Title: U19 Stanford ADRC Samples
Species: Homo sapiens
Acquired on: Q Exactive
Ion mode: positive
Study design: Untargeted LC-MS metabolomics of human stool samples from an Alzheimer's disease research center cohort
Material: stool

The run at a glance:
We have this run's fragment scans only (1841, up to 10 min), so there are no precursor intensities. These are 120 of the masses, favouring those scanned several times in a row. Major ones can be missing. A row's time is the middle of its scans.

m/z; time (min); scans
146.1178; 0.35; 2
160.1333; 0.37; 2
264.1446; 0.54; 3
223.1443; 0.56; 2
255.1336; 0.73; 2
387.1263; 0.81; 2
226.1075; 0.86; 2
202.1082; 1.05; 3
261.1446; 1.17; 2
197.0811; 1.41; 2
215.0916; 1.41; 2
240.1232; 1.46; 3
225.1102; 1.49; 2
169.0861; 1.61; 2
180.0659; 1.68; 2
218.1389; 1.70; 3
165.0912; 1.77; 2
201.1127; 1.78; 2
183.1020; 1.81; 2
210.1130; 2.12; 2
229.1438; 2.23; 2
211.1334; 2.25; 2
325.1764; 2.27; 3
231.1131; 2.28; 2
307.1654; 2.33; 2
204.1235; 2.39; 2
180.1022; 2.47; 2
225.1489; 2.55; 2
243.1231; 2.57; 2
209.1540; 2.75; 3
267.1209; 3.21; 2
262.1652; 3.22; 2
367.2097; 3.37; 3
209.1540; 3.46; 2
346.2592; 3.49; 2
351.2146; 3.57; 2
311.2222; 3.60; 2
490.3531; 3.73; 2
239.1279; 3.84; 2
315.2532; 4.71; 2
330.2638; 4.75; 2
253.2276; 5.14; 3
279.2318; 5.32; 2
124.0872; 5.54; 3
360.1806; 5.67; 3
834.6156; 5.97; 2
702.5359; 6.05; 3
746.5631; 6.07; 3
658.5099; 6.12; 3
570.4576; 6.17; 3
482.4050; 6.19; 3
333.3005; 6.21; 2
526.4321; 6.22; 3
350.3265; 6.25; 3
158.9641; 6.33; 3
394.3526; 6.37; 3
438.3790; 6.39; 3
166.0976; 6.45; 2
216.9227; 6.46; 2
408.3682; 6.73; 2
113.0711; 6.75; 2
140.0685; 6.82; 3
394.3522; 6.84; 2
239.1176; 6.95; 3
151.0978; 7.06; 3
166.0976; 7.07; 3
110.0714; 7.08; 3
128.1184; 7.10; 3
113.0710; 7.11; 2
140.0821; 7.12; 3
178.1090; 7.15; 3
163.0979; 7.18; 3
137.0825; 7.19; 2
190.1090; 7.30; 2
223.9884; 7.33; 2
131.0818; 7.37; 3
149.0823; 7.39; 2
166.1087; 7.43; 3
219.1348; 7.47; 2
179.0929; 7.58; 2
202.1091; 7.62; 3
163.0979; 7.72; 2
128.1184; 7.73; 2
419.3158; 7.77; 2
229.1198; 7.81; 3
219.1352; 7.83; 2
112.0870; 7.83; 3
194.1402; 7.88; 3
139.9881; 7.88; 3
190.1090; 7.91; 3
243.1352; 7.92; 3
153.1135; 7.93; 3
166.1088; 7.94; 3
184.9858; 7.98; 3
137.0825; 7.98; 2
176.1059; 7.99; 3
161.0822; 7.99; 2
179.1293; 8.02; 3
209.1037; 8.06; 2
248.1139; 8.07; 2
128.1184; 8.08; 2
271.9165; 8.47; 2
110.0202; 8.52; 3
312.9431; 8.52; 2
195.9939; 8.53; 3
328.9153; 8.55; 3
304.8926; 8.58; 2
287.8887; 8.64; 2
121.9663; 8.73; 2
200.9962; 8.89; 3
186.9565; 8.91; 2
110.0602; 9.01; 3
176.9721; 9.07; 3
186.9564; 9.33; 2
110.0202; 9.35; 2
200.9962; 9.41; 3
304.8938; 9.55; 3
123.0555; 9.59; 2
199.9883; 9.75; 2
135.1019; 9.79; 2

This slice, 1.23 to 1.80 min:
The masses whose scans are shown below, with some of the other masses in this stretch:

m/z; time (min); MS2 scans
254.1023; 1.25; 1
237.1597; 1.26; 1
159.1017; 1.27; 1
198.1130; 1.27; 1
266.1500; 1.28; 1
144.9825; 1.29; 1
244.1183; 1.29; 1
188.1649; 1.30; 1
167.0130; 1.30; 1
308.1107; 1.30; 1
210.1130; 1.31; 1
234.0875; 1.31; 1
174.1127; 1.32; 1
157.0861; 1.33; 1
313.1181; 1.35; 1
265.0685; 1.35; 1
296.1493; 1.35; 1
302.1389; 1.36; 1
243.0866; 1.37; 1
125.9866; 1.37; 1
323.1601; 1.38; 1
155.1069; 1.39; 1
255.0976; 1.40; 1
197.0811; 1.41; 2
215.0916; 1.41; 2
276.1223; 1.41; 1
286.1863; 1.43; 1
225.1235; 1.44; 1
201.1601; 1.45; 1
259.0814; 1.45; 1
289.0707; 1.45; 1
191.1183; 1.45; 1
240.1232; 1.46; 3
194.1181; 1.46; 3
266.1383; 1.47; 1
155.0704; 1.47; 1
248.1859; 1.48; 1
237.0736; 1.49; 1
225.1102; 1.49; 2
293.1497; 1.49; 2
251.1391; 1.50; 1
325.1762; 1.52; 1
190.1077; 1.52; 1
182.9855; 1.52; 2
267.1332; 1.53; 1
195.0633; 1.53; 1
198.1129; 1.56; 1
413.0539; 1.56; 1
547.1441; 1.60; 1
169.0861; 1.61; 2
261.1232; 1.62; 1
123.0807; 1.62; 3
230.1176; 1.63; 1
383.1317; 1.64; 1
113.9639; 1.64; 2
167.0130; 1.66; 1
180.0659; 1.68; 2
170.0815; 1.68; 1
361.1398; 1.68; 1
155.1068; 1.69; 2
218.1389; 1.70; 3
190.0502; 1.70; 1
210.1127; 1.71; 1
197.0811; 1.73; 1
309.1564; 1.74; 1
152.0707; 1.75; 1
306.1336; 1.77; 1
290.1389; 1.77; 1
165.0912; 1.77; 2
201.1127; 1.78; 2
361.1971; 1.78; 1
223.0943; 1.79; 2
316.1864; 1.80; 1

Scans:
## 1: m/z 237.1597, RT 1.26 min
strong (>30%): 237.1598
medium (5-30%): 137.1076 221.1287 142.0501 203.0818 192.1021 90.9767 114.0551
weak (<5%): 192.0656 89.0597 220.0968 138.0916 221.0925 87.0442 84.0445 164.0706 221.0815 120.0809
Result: Best ion formula, uncertain: C13H21N2O2+. A better scan would help confirm this.
Assigned peaks: m/z 84.0445 C4H6NO+ | m/z 87.0442 C4H7O2+ | m/z 114.0551 C5H8NO2+ | m/z 120.0809 C8H10N+ | m/z 137.1076 C8H13N2+ | m/z 138.0916 C8H12NO+ (C5H9NO lost) | m/z 164.0706 C9H10NO2+ (C4H11N lost) | m/z 192.1021 C11H14NO2+ (C2H7N lost) | m/z 221.1287 C12H17N2O2+ (CH4 lost) | m/z 237.1598 precursor

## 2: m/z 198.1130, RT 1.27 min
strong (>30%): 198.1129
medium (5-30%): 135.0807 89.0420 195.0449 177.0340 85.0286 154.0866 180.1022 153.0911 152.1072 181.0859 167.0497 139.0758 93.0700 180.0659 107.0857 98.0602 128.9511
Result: Losses from the precursor: NH3 to 181.0859, H2O to 180.1022, CH3NO to 153.0911, CH2O2 to 152.1072. Small ions: 154.0866 C8H12NO2+, 152.1072 C9H14NO+, 139.0758 C8H11O2+, 135.0807 C9H11O+, 107.0857 C8H11+, 98.0602 C5H8NO+, 93.0700 C7H9+, 85.0286 C4H5O2+.

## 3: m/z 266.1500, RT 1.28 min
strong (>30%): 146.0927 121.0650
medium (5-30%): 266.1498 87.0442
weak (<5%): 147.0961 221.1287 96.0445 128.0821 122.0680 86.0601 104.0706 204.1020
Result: Best ion formula, uncertain: C13H20N3O3+.
Assigned peaks: m/z 87.0442 C4H7O2+ | m/z 121.0650 C8H9O+ | m/z 146.0927 C5H12N3O2+ | m/z 221.1287 C12H17N2O2+ (CH3NO lost) | m/z 266.1498 precursor

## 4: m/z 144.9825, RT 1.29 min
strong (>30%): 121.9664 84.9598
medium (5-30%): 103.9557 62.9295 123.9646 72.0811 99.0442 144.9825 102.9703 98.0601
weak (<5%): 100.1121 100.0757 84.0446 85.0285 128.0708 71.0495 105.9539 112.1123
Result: Reads as inorganic or metal-containing ion. A better scan would help confirm this.

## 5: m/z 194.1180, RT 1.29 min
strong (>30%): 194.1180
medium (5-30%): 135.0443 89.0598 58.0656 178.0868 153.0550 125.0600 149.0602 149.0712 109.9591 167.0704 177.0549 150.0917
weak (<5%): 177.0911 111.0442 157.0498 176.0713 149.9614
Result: Likely formula C11H15NO2 ([M+H]+, ion C11H16NO2+).
Assigned peaks: m/z 58.0656 C3H8N+ | m/z 111.0442 C6H7O2+ (C5H9N lost) | m/z 125.0600 C7H9O2+ (C4H7N lost) | m/z 135.0443 C8H7O2+ (C3H9N lost) | m/z 149.0602 C9H9O2+ (C2H7N lost) | m/z 150.0917 C9H12NO+ (C2H4O lost) | m/z 177.0911 C11H13O2+ (NH3 lost) | m/z 178.0868 C10H12NO2+ (CH4 lost) | m/z 194.1180 precursor
Candidates for C11H15NO2 [M+H]+, with the chance of each: 1,3-Benzodioxolylbutanamine, CCC(N)Cc1ccc2c(c1)OCO2: 0.10 | CC(N)C(C)c1ccc2cc1OCO2: 0.04 | other: 0.86

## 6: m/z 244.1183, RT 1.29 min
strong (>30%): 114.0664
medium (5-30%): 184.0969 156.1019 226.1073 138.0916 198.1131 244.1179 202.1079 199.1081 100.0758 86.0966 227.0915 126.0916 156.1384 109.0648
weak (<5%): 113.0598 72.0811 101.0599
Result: Likely formula C11H17NO5 ([M+H]+, ion C11H18NO5+).

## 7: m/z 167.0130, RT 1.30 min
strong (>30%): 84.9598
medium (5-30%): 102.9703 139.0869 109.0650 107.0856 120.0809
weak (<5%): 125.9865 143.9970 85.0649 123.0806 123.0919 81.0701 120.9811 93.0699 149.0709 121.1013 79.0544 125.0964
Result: Probably not a sample metabolite as such: calcium adduct ion, CaC5H7N2O2+.

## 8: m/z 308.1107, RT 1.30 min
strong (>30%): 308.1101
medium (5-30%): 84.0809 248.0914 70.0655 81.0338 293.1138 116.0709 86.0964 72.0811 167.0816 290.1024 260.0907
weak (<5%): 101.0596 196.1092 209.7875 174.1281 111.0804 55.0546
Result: Best ion formula, uncertain: C13H19NNaO6+.
Assigned peaks: m/z 55.0546 C4H7+ | m/z 70.0655 C4H8N+ | m/z 72.0811 C4H10N+ | m/z 81.0338 C5H5O+ | m/z 84.0809 C5H10N+ | m/z 86.0964 C5H12N+ | m/z 101.0596 C5H9O2+ | m/z 111.0804 C7H11O+ | m/z 116.0709 C5H10NO2+ | m/z 196.1092 C12H15NNa+ | m/z 248.0914 C13H14NO4+ | m/z 260.0907 C12H15NNaO4+ (CH4O2 lost) | m/z 308.1101 precursor
Candidates for C13H19NO6 [M+Na]+, with the chance of each: CCOC(=O)C1C(=O)C(=O)N(C(C)C)C1C(=O)OCC: 0.11 | other: 0.89

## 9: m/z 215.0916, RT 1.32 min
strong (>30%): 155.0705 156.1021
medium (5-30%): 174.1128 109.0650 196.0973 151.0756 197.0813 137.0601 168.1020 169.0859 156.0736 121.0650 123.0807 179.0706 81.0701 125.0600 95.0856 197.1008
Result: Likely formula C10H14O5 ([M+H]+, ion C10H15O5+).
Assigned peaks: m/z 81.0701 C6H9+ | m/z 95.0856 C7H11+ | m/z 109.0650 C7H9O+ | m/z 121.0650 C8H9O+ (C2H6O4 lost) | m/z 123.0807 C8H11O+ (C2H4O4 lost) | m/z 125.0600 C7H9O2+ (C3H6O3 lost) | m/z 137.0601 C8H9O2+ (C2H6O3 lost) | m/z 151.0756 C9H11O2+ (CH2O2 + H2O lost) | m/z 155.0705 C8H11O3+ (C2H4O2 lost) | m/z 169.0859 C9H13O3+ (CH2O2 lost) | m/z 179.0706 C10H11O3+ (2 H2O lost) | m/z 197.0813 C10H13O4+ (H2O lost)

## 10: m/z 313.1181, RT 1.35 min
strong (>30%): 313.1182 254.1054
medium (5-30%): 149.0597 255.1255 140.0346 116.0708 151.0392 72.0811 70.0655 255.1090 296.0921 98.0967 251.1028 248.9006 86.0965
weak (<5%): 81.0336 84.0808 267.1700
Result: Best ion formula, uncertain: C17H17N2O4+.
Assigned peaks: m/z 70.0655 C4H8N+ | m/z 72.0811 C4H10N+ | m/z 81.0336 C5H5O+ | m/z 84.0808 C5H10N+ | m/z 116.0708 C5H10NO2+ | m/z 140.0346 C6H6NO3+ | m/z 149.0597 C9H9O2+ | m/z 151.0392 C8H7O3+ | m/z 254.1054 C15H14N2O2+• | m/z 255.1255 C16H17NO2+• | m/z 296.0921 C17H14NO4+ (NH3 lost) | m/z 313.1182 precursor

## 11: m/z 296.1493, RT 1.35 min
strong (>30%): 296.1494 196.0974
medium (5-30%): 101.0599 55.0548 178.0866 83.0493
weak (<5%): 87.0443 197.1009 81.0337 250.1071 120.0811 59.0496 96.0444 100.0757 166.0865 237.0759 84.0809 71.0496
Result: Best ion formula, uncertain: C15H22NO5+.
Assigned peaks: m/z 55.0548 C4H7+ | m/z 59.0496 C3H7O+ | m/z 71.0496 C4H7O+ | m/z 81.0337 C5H5O+ | m/z 83.0493 C5H7O+ | m/z 84.0809 C5H10N+ | m/z 87.0443 C4H7O2+ | m/z 96.0444 C5H6NO+ | m/z 100.0757 C5H10NO+ | m/z 101.0599 C5H9O2+ | m/z 120.0811 C8H10N+ | m/z 166.0865 C9H12NO2+ | m/z 178.0866 C10H12NO2+ | m/z 196.0974 C10H14NO3+ | m/z 237.0759 C12H13O5+ (C3H9N lost) | m/z 250.1071 C13H16NO4+ (C2H6O lost) | m/z 296.1494 precursor

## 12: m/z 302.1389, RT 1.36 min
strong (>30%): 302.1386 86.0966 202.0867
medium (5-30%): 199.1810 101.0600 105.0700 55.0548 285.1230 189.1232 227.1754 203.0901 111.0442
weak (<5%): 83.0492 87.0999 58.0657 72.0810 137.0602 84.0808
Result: Best ion formula, uncertain: C17H20NO4+. A better scan would help confirm this.
Assigned peaks: m/z 55.0548 C4H7+ | m/z 58.0657 C3H8N+ | m/z 72.0810 C4H10N+ | m/z 83.0492 C5H7O+ | m/z 84.0808 C5H10N+ | m/z 86.0966 C5H12N+ | m/z 101.0600 C5H9O2+ | m/z 105.0700 C8H9+ | m/z 111.0442 C6H7O2+ | m/z 137.0602 C8H9O2+ | m/z 202.0867 C12H12NO2+ | m/z 302.1386 precursor

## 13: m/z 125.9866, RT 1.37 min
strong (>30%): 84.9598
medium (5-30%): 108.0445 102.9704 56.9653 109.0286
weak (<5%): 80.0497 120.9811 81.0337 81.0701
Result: Probably not a sample metabolite as such: calcium adduct ion, CaC3H4NO2+.

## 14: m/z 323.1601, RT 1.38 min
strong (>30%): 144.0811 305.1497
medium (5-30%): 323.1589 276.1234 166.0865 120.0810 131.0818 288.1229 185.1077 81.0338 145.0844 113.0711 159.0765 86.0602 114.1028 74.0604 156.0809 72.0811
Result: Likely formula C16H22N2O5 ([M+H]+, ion C16H23N2O5+).
Assigned peaks: m/z 72.0811 C4H10N+ | m/z 74.0604 C3H8NO+ | m/z 81.0338 C5H5O+ | m/z 86.0602 C4H8NO+ | m/z 113.0711 C5H9N2O+ | m/z 120.0810 C8H10N+ | m/z 131.0818 C5H11N2O2+ | m/z 144.0811 C10H10N+ | m/z 156.0809 C11H10N+ | m/z 159.0765 C6H11N2O3+ | m/z 166.0865 C9H12NO2+ | m/z 185.1077 C12H13N2+ | m/z 276.1234 C15H18NO4+ (CH5NO lost) | m/z 288.1229 C16H18NO4+ (H2O + NH3 lost) | m/z 305.1497 C16H21N2O4+ (H2O lost) | m/z 323.1589 precursor

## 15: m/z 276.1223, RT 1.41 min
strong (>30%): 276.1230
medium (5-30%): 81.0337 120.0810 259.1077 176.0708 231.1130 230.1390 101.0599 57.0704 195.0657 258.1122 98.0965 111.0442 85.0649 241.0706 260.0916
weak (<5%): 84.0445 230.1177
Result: Best ion formula, uncertain: C15H18NO4+. A better scan would help confirm this.
Assigned peaks: m/z 57.0704 C4H9+ | m/z 81.0337 C5H5O+ | m/z 84.0445 C4H6NO+ | m/z 85.0649 C5H9O+ | m/z 98.0965 C6H12N+ | m/z 101.0599 C5H9O2+ | m/z 111.0442 C6H7O2+ | m/z 120.0810 C8H10N+ | m/z 176.0708 C10H10NO2+ | m/z 195.0657 C10H11O4+ (C5H7N lost) | m/z 230.1177 C14H16NO2+ (CH2O2 lost) | m/z 258.1122 C15H16NO3+ (H2O lost) | m/z 260.0916 C14H14NO4+ (CH4 lost) | m/z 276.1230 precursor

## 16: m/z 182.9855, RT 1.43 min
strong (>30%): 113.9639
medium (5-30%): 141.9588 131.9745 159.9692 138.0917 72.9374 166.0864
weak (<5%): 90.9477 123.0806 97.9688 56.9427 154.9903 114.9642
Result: Reads as inorganic or metal-containing ion.

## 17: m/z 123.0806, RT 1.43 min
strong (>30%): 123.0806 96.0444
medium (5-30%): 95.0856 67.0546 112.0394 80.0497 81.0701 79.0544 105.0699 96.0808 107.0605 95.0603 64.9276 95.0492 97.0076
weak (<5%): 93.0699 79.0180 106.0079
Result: The ion is C8H11O+.

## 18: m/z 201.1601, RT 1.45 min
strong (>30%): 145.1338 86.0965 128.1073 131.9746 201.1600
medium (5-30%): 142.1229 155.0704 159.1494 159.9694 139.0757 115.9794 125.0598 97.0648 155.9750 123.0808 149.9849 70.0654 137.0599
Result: Likely formula C10H20N2O2 ([M+H]+, ion C10H21N2O2+). Likely class: Carboxylic acids and derivatives.
Assigned peaks: m/z 70.0654 C4H8N+ | m/z 86.0965 C5H12N+ | m/z 97.0648 C6H9O+ | m/z 123.0808 C8H11O+ | m/z 128.1073 C7H14NO+ (C3H7NO lost) | m/z 142.1229 C8H16NO+ (C2H5NO lost) | m/z 145.1338 C7H17N2O+ (C3H4O lost) | m/z 159.1494 C8H19N2O+ (C2H2O lost) | m/z 201.1600 precursor
Candidates for C10H20N2O2 [M+H]+, with the chance of each: CCC(=O)NCCCCCNC(C)=O (in silico): 0.13 | other: 0.87

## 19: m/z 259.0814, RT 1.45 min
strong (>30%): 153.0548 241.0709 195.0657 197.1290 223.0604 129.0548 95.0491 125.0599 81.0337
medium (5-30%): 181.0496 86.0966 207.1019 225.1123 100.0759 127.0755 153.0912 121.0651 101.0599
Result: Formula C11H14O7 ([M+H]+), rings plus double bonds: 5. No structure assigned.
Assigned peaks: m/z 81.0337 C5H5O+ | m/z 95.0491 C6H7O+ | m/z 101.0599 C5H9O2+ | m/z 121.0651 C8H9O+ | m/z 125.0599 C7H9O2+ | m/z 127.0755 C7H11O2+ | m/z 129.0548 C6H9O3+ | m/z 153.0548 C8H9O3+ | m/z 153.0912 C9H13O2+ | m/z 181.0496 C9H9O4+ (C2H6O3 lost) | m/z 195.0657 C10H11O4+ (CH2O2 + H2O lost) | m/z 223.0604 C11H11O5+ (2 H2O lost) | m/z 241.0709 C11H13O6+ (H2O lost)

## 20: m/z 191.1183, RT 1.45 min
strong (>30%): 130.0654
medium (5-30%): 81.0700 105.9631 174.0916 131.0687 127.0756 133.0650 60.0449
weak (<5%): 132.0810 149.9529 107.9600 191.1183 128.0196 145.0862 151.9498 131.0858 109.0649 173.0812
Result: The ion is C11H15N2O+. Likely class: Indoles and derivatives.
Assigned peaks: m/z 60.0449 C2H6NO+ | m/z 81.0700 C6H9+ | m/z 130.0654 C9H8N+ (C2H7NO lost) | m/z 132.0810 C9H10N+ (C2H5NO lost) | m/z 133.0650 C9H9O+ (C2H6N2 lost) | m/z 174.0916 C11H12NO+ (NH3 lost) | m/z 191.1183 precursor

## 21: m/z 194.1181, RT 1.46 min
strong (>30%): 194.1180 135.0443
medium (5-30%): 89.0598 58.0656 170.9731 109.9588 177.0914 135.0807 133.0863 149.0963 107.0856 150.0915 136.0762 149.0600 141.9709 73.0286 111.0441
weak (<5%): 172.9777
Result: Likely formula C11H15NO2 ([M+H]+, ion C11H16NO2+).
Assigned peaks: m/z 58.0656 C3H8N+ | m/z 73.0286 C3H5O2+ | m/z 107.0856 C8H11+ (C3H5NO2 lost) | m/z 111.0441 C6H7O2+ (C5H9N lost) | m/z 135.0443 C8H7O2+ (C3H9N lost) | m/z 135.0807 C9H11O+ (C2H5NO lost) | m/z 136.0762 C8H10NO+ (C3H6O lost) | m/z 149.0600 C9H9O2+ (C2H7N lost) | m/z 149.0963 C10H13O+ (CH3NO lost) | m/z 150.0915 C9H12NO+ (C2H4O lost) | m/z 177.0914 C11H13O2+ (NH3 lost) | m/z 194.1180 precursor

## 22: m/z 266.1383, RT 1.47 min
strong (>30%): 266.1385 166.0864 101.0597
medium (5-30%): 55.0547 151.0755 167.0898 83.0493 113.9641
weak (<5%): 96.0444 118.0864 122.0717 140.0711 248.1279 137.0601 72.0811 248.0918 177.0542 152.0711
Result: Best ion formula, uncertain: C14H20NO4+.
Assigned peaks: m/z 55.0547 C4H7+ | m/z 72.0811 C4H10N+ | m/z 83.0493 C5H7O+ | m/z 96.0444 C5H6NO+ | m/z 101.0597 C5H9O2+ | m/z 118.0864 C5H12NO2+ | m/z 137.0601 C8H9O2+ | m/z 140.0711 C7H10NO2+ | m/z 151.0755 C9H11O2+ | m/z 152.0711 C8H10NO2+ | m/z 166.0864 C9H12NO2+ | m/z 177.0542 C10H9O3+ (C4H11NO lost) | m/z 248.1279 C14H18NO3+ (H2O lost) | m/z 266.1385 precursor

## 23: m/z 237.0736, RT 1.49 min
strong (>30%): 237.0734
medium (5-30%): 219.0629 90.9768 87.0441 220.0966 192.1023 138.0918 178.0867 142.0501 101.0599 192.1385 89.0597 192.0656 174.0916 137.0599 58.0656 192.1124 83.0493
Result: Appears at about the same time as scan 9, and the two masses fit one molecule, C10H14O5, as [M+H]+ there and [M+Na]+ here. Going by this scan only: Losses from the precursor: H2O to 219.0629. Small ions: 142.0501 C6H8NO3+, 101.0599 C5H9O2+, 89.0597 C4H9O2+, 87.0441 C4H7O2+, 83.0493 C5H7O+, 58.0656 C3H8N+. Possible markers: 89.0597 (polyethylene glycol unit).

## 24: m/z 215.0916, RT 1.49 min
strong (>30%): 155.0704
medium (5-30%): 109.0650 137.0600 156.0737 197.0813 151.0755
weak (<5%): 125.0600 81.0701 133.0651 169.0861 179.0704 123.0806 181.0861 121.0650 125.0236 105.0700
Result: Likely formula C10H14O5 ([M+H]+, ion C10H15O5+).
Assigned peaks: m/z 81.0701 C6H9+ | m/z 109.0650 C7H9O+ | m/z 125.0600 C7H9O2+ (C3H6O3 lost) | m/z 133.0651 C9H9O+ | m/z 137.0600 C8H9O2+ (C2H6O3 lost) | m/z 151.0755 C9H11O2+ (CH2O2 + H2O lost) | m/z 155.0704 C8H11O3+ (C2H4O2 lost) | m/z 197.0813 C10H13O4+ (H2O lost)

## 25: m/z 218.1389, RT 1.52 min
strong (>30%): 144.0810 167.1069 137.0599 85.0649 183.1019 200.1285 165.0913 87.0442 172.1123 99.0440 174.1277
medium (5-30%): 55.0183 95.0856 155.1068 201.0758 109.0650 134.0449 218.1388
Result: The ion is C10H20NO4+.
Assigned peaks: m/z 55.0183 C3H3O+ | m/z 85.0649 C5H9O+ | m/z 87.0442 C4H7O2+ | m/z 95.0856 C7H11+ | m/z 99.0440 C5H7O2+ | m/z 109.0650 C7H9O+ | m/z 134.0449 C4H8NO4+ (C6H12 lost) | m/z 137.0599 C8H9O2+ | m/z 155.1068 C9H15O2+ (CH5NO2 lost) | m/z 165.0913 C10H13O2+ (2 H2O + NH3 lost) | m/z 183.1019 C10H15O3+ (H2O + NH3 lost) | m/z 200.1285 C10H18NO3+ (H2O lost) | m/z 218.1388 precursor

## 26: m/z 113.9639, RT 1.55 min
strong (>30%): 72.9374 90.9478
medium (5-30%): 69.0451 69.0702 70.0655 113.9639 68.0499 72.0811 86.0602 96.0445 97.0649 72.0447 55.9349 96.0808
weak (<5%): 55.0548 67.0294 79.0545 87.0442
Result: Probably not a sample metabolite as such: iron adduct ion, FeC2H4NO+.

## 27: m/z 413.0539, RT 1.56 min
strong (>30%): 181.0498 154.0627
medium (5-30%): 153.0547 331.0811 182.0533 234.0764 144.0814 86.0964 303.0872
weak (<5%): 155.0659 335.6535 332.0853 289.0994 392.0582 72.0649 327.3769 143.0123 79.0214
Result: Small ions: 153.0547 C8H9O3+, 144.0814 C10H10N+, 86.0964 C5H12N+.

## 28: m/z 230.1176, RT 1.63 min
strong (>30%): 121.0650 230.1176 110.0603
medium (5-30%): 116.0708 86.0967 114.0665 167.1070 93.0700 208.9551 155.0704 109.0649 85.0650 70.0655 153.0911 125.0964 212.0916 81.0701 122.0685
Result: Likely formula C14H15NO2 ([M+H]+, ion C14H16NO2+).
Assigned peaks: m/z 70.0655 C4H8N+ | m/z 81.0701 C6H9+ | m/z 85.0650 C5H9O+ | m/z 93.0700 C7H9+ | m/z 109.0649 C7H9O+ | m/z 110.0603 C6H8NO+ | m/z 116.0708 C5H10NO2+ | m/z 121.0650 C8H9O+ | m/z 125.0964 C8H13O+ | m/z 153.0911 C9H13O2+ (C5H3N lost) | m/z 230.1176 precursor
Candidates for C14H15NO2 [M+H]+, with the chance of each: Oc1ccc(CCNc2ccc(O)cc2)cc1 (in silico): 0.12 | other: 0.88

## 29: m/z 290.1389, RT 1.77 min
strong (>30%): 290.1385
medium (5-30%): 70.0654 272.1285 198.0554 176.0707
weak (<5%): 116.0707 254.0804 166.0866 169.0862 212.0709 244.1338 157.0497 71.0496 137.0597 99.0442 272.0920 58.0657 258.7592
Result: The ion is C16H20NO4+.
Assigned peaks: m/z 58.0657 C3H8N+ | m/z 70.0654 C4H8N+ | m/z 71.0496 C4H7O+ | m/z 99.0442 C5H7O2+ | m/z 116.0707 C5H10NO2+ | m/z 137.0597 C8H9O2+ | m/z 157.0497 C7H9O4+ | m/z 166.0866 C9H12NO2+ | m/z 169.0862 C9H13O3+ | m/z 176.0707 C10H10NO2+ | m/z 212.0709 C13H10NO2+ | m/z 244.1338 C15H18NO2+ (CH2O2 lost) | m/z 272.1285 C16H18NO3+ (H2O lost) | m/z 290.1385 precursor

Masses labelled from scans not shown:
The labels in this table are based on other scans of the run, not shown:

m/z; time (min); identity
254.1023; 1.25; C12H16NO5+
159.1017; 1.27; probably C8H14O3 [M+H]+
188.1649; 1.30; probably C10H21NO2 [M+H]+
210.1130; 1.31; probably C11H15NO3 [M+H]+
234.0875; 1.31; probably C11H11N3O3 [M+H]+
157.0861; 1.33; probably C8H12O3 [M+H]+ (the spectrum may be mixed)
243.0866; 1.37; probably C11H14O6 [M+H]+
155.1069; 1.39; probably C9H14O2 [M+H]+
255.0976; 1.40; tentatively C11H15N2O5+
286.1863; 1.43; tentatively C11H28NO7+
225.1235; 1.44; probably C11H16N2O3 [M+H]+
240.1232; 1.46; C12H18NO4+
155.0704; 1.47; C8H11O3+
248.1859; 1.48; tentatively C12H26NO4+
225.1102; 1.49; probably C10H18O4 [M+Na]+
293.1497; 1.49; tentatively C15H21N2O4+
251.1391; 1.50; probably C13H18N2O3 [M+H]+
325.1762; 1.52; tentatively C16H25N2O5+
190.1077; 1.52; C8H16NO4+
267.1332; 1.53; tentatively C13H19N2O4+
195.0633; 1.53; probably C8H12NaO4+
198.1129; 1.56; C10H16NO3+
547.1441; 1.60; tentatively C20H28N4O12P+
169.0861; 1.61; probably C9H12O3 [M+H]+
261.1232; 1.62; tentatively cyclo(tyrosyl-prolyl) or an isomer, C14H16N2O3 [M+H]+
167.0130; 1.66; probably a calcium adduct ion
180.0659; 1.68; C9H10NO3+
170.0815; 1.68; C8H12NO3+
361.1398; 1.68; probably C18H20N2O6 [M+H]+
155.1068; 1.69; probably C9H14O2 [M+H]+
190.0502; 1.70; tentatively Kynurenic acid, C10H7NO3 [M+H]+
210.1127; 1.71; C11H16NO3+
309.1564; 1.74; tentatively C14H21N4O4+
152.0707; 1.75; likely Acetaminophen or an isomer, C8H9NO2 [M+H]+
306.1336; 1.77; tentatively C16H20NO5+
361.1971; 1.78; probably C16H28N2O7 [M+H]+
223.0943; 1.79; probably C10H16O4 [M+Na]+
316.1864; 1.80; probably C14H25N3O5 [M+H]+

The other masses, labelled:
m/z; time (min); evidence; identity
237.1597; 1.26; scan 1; tentatively C13H21N2O2+
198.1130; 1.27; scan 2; not assigned
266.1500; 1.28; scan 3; tentatively C13H20N3O3+
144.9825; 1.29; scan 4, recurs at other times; probably an inorganic or metal-containing ion (perhaps background, or a peak's tail)
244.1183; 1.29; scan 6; probably C11H17NO5 [M+H]+
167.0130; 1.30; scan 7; probably a calcium adduct ion
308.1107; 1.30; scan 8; tentatively C13H19NNaO6+
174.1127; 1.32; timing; probably [M+NH4]+ of the molecule that gives 157.0861 (C8H12O3)
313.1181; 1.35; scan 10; tentatively C17H17N2O4+
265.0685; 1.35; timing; probably [M+Na]+ of the molecule that gives 243.0866 (C11H14O6)
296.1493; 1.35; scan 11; tentatively C15H22NO5+
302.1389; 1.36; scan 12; tentatively C17H20NO4+
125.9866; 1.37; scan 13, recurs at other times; probably a calcium adduct ion (perhaps background, or a peak's tail)
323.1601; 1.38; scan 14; probably C16H22N2O5 [M+H]+
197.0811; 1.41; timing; probably [M+H-H2O]+ of the molecule that gives 215.0916 (C10H14O5)
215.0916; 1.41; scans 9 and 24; probably C10H14O5 [M+H]+
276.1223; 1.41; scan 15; tentatively C15H18NO4+
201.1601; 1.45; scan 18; probably C10H20N2O2 [M+H]+
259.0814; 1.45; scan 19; probably C11H14O7 [M+H]+
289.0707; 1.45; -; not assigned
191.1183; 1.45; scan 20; C11H15N2O+
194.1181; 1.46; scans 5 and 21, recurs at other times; probably C11H15NO2 [M+H]+ (perhaps background, or a peak's tail)
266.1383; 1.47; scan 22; tentatively C14H20NO4+
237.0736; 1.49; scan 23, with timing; probably [M+Na]+ of the molecule that gives 215.0916 (C10H14O5)
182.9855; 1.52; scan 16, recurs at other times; probably an inorganic or metal-containing ion (perhaps background, or a peak's tail)
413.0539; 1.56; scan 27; not assigned
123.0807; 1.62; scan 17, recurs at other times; probably C8H11O+ (perhaps background, or a peak's tail)
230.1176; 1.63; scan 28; probably C14H15NO2 [M+H]+
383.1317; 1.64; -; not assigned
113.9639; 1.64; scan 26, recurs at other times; probably an iron adduct ion (perhaps background, or a peak's tail)
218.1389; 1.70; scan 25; C10H20NO4+
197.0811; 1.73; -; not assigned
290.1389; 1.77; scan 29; C16H20NO4+
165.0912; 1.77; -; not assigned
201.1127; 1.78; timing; probably [M+H]+ of the molecule that gives 223.0943 (C10H16O4)

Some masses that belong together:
- At 1.33 min, 2 masses probably come from one molecule, C8H12O3: 157.0861 [M+H]+ and 174.1127 [M+NH4]+.
- At 1.37 min, 2 masses probably come from one molecule, C11H14O6: 243.0866 [M+H]+ and 265.0685 [M+Na]+.
- At 1.41 min, 3 masses probably come from one molecule, C10H14O5: 215.0916 [M+H]+, 237.0736 [M+Na]+ and 197.0811 [M+H-H2O]+.
- At 1.79 min, 2 masses probably come from one molecule, C10H16O4: 223.0943 [M+Na]+ and 201.1127 [M+H]+.